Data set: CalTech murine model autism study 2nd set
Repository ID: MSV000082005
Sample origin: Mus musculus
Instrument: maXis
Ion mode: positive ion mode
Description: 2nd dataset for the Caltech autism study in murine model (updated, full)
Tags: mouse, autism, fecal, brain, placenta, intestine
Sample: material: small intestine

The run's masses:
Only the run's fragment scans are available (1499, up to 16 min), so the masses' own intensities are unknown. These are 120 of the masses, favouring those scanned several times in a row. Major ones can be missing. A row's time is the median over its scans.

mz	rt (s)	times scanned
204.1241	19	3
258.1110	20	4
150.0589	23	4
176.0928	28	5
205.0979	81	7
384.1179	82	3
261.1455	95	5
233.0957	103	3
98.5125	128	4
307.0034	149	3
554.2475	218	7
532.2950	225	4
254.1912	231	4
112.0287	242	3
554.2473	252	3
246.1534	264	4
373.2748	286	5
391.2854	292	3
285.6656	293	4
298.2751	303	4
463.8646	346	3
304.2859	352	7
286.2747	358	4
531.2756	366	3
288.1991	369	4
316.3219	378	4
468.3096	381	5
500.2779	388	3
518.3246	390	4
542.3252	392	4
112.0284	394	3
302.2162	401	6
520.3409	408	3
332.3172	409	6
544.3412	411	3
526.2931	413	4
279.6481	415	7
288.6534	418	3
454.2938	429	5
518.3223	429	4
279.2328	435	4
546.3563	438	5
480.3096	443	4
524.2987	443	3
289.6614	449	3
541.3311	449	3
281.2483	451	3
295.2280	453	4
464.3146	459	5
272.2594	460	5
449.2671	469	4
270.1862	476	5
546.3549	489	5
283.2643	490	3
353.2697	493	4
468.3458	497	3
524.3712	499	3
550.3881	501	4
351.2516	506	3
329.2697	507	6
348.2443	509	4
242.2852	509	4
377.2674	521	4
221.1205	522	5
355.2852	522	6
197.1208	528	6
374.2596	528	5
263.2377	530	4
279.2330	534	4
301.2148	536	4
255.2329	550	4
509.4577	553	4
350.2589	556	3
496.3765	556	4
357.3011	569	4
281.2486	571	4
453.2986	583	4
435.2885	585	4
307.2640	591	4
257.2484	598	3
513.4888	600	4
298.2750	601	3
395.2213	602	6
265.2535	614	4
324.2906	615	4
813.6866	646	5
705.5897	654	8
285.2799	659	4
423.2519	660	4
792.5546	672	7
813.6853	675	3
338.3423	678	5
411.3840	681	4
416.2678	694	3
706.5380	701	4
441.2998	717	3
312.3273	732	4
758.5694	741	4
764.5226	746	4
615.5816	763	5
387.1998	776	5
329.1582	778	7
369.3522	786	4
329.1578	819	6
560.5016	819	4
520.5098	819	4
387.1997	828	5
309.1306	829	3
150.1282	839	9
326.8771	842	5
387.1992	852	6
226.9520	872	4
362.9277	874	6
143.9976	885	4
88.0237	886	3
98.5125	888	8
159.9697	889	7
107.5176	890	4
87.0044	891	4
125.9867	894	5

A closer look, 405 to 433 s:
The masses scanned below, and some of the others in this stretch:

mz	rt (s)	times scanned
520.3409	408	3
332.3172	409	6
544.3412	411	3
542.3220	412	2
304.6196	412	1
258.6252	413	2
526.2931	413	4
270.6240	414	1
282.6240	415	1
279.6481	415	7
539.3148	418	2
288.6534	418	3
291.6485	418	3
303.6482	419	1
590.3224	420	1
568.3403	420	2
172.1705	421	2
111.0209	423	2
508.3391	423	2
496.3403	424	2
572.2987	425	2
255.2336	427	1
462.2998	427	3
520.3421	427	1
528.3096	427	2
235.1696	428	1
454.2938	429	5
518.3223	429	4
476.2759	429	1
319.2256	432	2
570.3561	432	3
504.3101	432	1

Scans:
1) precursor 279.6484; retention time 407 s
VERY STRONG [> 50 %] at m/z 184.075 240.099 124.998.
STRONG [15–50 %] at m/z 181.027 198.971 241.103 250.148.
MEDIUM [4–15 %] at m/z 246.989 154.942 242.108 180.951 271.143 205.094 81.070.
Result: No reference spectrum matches. No formula scored well.

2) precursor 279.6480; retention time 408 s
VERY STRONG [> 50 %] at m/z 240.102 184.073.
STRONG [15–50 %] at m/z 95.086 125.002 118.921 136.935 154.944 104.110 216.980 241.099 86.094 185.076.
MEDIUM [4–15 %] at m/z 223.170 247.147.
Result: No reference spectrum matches. No formula scored well.

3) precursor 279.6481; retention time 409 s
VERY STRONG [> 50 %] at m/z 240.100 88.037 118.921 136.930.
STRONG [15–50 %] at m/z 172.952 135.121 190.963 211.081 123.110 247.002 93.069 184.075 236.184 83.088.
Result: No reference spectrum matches. No formula scored well.

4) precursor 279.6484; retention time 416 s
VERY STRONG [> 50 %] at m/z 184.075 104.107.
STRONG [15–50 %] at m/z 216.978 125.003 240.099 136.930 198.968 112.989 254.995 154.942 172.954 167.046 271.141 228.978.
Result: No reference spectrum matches. No formula scored well.

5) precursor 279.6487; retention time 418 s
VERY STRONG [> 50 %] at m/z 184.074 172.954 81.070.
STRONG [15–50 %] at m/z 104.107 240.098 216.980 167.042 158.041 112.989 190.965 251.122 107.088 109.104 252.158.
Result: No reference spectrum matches. No formula scored well.

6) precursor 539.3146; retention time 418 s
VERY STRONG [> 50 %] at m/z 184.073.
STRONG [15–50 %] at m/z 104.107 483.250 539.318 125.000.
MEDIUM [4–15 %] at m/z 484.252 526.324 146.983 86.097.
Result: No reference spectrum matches. No formula scored well. Neutral losses: C4H8 to 483.250. Low-mass fragments fit 104.107 C5H14NO+.

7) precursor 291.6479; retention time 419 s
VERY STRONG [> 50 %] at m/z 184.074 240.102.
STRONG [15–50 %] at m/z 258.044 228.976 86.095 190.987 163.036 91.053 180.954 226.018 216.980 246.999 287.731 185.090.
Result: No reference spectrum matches. No formula scored well.

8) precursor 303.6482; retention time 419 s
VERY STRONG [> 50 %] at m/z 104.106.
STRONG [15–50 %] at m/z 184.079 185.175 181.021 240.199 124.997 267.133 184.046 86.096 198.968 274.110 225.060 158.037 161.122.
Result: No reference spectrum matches. No formula scored well. Low-mass fragments fit 86.096 C5H12N+.

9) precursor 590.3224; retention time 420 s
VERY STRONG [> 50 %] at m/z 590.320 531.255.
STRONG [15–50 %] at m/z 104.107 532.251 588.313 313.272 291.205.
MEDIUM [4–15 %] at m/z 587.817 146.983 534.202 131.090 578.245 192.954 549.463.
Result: Ion formula probably C30H50NNaO7P+. This scan alone may not settle the call.

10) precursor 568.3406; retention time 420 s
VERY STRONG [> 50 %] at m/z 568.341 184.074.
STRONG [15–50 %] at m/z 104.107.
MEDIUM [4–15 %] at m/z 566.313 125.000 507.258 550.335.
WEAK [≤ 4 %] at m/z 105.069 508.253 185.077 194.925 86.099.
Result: Lipid: LPC 22:6 (C30H50NO7P, [M+H]+).
Assigned peaks:
- 104.107 C5H14NO+
- 125.000 C2H6O4P+
- 184.074 C5H15NO4P+
- 568.341 C30H51NO7P+ (precursor)

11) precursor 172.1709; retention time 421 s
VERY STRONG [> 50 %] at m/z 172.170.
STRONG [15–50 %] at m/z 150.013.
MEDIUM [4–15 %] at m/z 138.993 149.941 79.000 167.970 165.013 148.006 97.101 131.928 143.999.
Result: Ion formula probably C10H22NO+. This scan alone may not settle the call.

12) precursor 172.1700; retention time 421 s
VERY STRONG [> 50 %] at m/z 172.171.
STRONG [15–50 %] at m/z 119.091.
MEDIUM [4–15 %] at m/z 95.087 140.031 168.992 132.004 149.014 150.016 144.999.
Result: Ion formula probably C10H22NO+.

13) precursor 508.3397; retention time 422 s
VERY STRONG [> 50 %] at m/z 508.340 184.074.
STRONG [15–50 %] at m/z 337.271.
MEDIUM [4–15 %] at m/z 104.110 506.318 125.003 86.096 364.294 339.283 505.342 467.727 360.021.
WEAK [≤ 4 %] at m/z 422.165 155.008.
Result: Tentatively the lipid LPC 17:1 (C25H50NO7P, [M+H]+).
Assigned peaks:
- 86.096 C5H12N+
- 184.074 C5H15NO4P+
- 508.340 C25H51NO7P+ (precursor)

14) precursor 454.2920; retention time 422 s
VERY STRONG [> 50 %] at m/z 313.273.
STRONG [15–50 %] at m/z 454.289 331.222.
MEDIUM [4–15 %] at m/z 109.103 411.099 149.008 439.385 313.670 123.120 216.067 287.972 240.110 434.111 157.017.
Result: Ion formula probably C21H45NO7P+. This scan alone may not settle the call.
Assigned peaks:
- 313.273 C19H37O3+
- 454.289 C21H45NO7P+ (precursor)

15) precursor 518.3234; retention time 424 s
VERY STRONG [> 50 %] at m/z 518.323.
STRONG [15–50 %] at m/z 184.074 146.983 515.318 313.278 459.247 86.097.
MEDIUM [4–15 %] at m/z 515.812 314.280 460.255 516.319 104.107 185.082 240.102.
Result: The ion is C24H50NNaO7P+.
Assigned peaks:
- 86.097 C5H12N+
- 104.107 C5H14NO+
- 146.983 C2H5NaO4P+
- 185.082 C9H13O4+
- 313.278 C22H35N+•
- 518.323 C24H50NNaO7P+ (precursor)

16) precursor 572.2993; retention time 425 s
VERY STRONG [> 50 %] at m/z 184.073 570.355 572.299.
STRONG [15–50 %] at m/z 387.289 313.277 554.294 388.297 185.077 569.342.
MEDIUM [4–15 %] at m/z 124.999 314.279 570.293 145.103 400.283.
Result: Tentatively the lipid LPS 22:5 (C28H46NO9P, [M+H]+).
Assigned peaks:
- 124.999 C2H6O4P+
- 184.073 C5H15NO4P+
- 313.277 C22H35N+•
- 387.289 C25H39O3+
- 388.297 C21H43NO3P+

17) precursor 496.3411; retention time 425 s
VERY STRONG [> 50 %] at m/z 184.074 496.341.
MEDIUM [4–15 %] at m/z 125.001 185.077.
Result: The ion is C24H51NO7P+. Likely class: Glycerophospholipids.
Assigned peaks:
- 125.001 C2H6O4P+
- 184.074 C5H15NO4P+
- 496.341 C24H51NO7P+ (precursor)

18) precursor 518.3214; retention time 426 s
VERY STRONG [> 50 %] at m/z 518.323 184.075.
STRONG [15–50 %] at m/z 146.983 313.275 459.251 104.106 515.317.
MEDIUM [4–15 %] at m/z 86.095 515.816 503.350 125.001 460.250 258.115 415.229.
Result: The ion is C24H50NNaO7P+. This scan alone may not settle the call.
Assigned peaks:
- 184.075 C5H15NO4P+
- 313.275 C19H37O3+
- 459.251 C21H41NaO7P+
- 518.323 C24H50NNaO7P+ (precursor)

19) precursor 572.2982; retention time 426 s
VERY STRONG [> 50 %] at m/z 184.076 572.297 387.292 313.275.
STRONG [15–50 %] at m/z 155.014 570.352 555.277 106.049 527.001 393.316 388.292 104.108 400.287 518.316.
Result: Ion formula probably C28H47NO9P+. This scan alone may not settle the call.

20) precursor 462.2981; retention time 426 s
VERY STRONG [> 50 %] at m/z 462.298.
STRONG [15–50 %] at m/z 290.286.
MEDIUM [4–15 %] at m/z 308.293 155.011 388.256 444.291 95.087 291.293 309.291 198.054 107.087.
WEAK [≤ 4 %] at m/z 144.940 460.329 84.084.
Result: Ion formula probably C23H45NO6P+. This scan alone may not settle the call.

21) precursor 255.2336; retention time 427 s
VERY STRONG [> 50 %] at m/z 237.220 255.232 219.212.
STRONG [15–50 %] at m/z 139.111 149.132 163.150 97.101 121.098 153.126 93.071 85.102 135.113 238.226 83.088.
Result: Ion formula probably C16H31O2+.

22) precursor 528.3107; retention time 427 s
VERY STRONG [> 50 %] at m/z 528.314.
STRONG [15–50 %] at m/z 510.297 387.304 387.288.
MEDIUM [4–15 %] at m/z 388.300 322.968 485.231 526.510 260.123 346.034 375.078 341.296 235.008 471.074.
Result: Level 3: LPE 22:5 | C27H46NO7P | [M+H]+.
Assigned peaks:
- 387.304 C22H44O3P+
- 388.300 C21H43NO3P+
- 510.297 C27H45NO6P+
- 528.314 C27H47NO7P+ (precursor)

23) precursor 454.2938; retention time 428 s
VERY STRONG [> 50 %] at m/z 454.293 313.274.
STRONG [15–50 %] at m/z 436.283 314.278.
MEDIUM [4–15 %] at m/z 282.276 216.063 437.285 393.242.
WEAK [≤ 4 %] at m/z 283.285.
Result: Lipid: LPE 16:0 (C21H44NO7P, [M+H]+).
Assigned peaks:
- 216.063 C5H15NO6P+
- 313.274 C19H37O3+
- 393.242 C19H38O6P+
- 436.283 C21H43NO6P+
- 454.293 C21H45NO7P+ (precursor)

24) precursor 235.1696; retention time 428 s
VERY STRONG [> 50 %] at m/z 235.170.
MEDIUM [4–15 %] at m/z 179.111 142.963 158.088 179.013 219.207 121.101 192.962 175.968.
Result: Ion C15H23O2+, likely [M+H]+ of C15H22O2; structure open.

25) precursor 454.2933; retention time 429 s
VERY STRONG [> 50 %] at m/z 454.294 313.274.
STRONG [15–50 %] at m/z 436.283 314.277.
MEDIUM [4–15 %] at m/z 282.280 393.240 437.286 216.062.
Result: Level 3: LPE 16:0 | C21H44NO7P | [M+H]+.
Assigned peaks:
- 282.280 C18H36NO+
- 313.274 C19H37O3+
- 393.240 C19H38O6P+
- 436.283 C21H43NO6P+
- 454.294 C21H45NO7P+ (precursor)

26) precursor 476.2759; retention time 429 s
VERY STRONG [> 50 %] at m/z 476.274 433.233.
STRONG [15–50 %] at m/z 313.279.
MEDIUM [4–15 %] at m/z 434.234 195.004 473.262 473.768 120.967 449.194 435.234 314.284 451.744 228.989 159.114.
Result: Elutes with scan 23, and together they fit one molecule, C21H44NO7P, as [M+H]+ there and [M+Na]+ here. Tentatively the lipid LPE 16:0 (C21H44NO7P, [M+Na]+).
Assigned peaks:
- 433.233 C19H39NaO7P+
- 476.274 C21H44NNaO7P+ (precursor)

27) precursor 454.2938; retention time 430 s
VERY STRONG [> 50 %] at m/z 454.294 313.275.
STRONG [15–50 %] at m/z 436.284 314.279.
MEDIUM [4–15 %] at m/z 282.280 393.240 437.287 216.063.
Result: lysophosphatidylethanolamine; LPE 16:0; C21H44NO7P; [M+H]+.
Assigned peaks:
- 216.063 C5H15NO6P+
- 282.280 C18H36NO+
- 313.275 C19H37O3+
- 393.240 C19H38O6P+
- 436.284 C21H43NO6P+
- 454.294 C21H45NO7P+ (precursor)

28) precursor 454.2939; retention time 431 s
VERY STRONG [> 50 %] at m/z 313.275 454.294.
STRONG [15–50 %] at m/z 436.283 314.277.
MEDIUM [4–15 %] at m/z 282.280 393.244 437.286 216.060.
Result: [M+H]+ of LPE 16:0, C21H44NO7P (rule-based lipid annotation).
Assigned peaks:
- 282.280 C18H36NO+
- 313.275 C19H37O3+
- 436.283 C21H43NO6P+
- 454.294 C21H45NO7P+ (precursor)

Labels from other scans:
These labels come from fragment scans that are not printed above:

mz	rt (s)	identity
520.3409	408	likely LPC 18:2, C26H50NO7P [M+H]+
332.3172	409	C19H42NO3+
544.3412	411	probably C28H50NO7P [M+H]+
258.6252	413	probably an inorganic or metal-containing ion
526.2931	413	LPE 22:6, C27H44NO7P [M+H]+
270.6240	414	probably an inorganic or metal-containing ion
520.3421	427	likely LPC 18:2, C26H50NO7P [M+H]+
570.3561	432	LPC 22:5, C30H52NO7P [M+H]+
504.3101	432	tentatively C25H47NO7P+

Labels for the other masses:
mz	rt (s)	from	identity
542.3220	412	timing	probably [M+Na]+ of the molecule that gives 520.3409 (likely LPC 18:2)
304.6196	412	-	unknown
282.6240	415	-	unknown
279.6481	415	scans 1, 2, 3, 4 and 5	unknown
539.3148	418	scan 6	unknown
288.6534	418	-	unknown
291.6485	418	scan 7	unknown
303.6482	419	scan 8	unknown
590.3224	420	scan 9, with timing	probably [M+Na]+ of the molecule that gives 568.3403 (LPC 22:6)
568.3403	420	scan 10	LPC 22:6, C30H50NO7P [M+H]+
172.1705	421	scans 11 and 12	tentatively C10H22NO+
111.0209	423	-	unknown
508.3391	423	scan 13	tentatively LPC 17:1, C25H50NO7P [M+H]+
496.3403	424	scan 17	C24H51NO7P+
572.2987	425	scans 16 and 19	tentatively LPS 22:5, C28H46NO9P [M+H]+
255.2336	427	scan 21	tentatively C16H31O2+
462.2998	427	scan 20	tentatively C23H45NO6P+
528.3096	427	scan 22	LPE 22:5, C27H46NO7P [M+H]+
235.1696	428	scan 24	probably C15H22O2 [M+H]+
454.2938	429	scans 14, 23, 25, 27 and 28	LPE 16:0, C21H44NO7P [M+H]+
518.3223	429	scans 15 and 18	C24H50NNaO7P+
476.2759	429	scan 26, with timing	probably [M+Na]+ of the molecule that gives 454.2938 (LPE 16:0)
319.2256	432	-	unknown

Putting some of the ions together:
- At 408 s, 2 masses probably come from one molecule, likely LPC 18:2 (C26H50NO7P): 520.3409 [M+H]+ and 542.3220 [M+Na]+.
- At 420 s, 2 masses probably come from one molecule, LPC 22:6 (C30H50NO7P): 568.3403 [M+H]+ and 590.3224 [M+Na]+.
- At 429 s, 2 masses probably come from one molecule, LPE 16:0 (C21H44NO7P): 454.2938 [M+H]+ and 476.2759 [M+Na]+.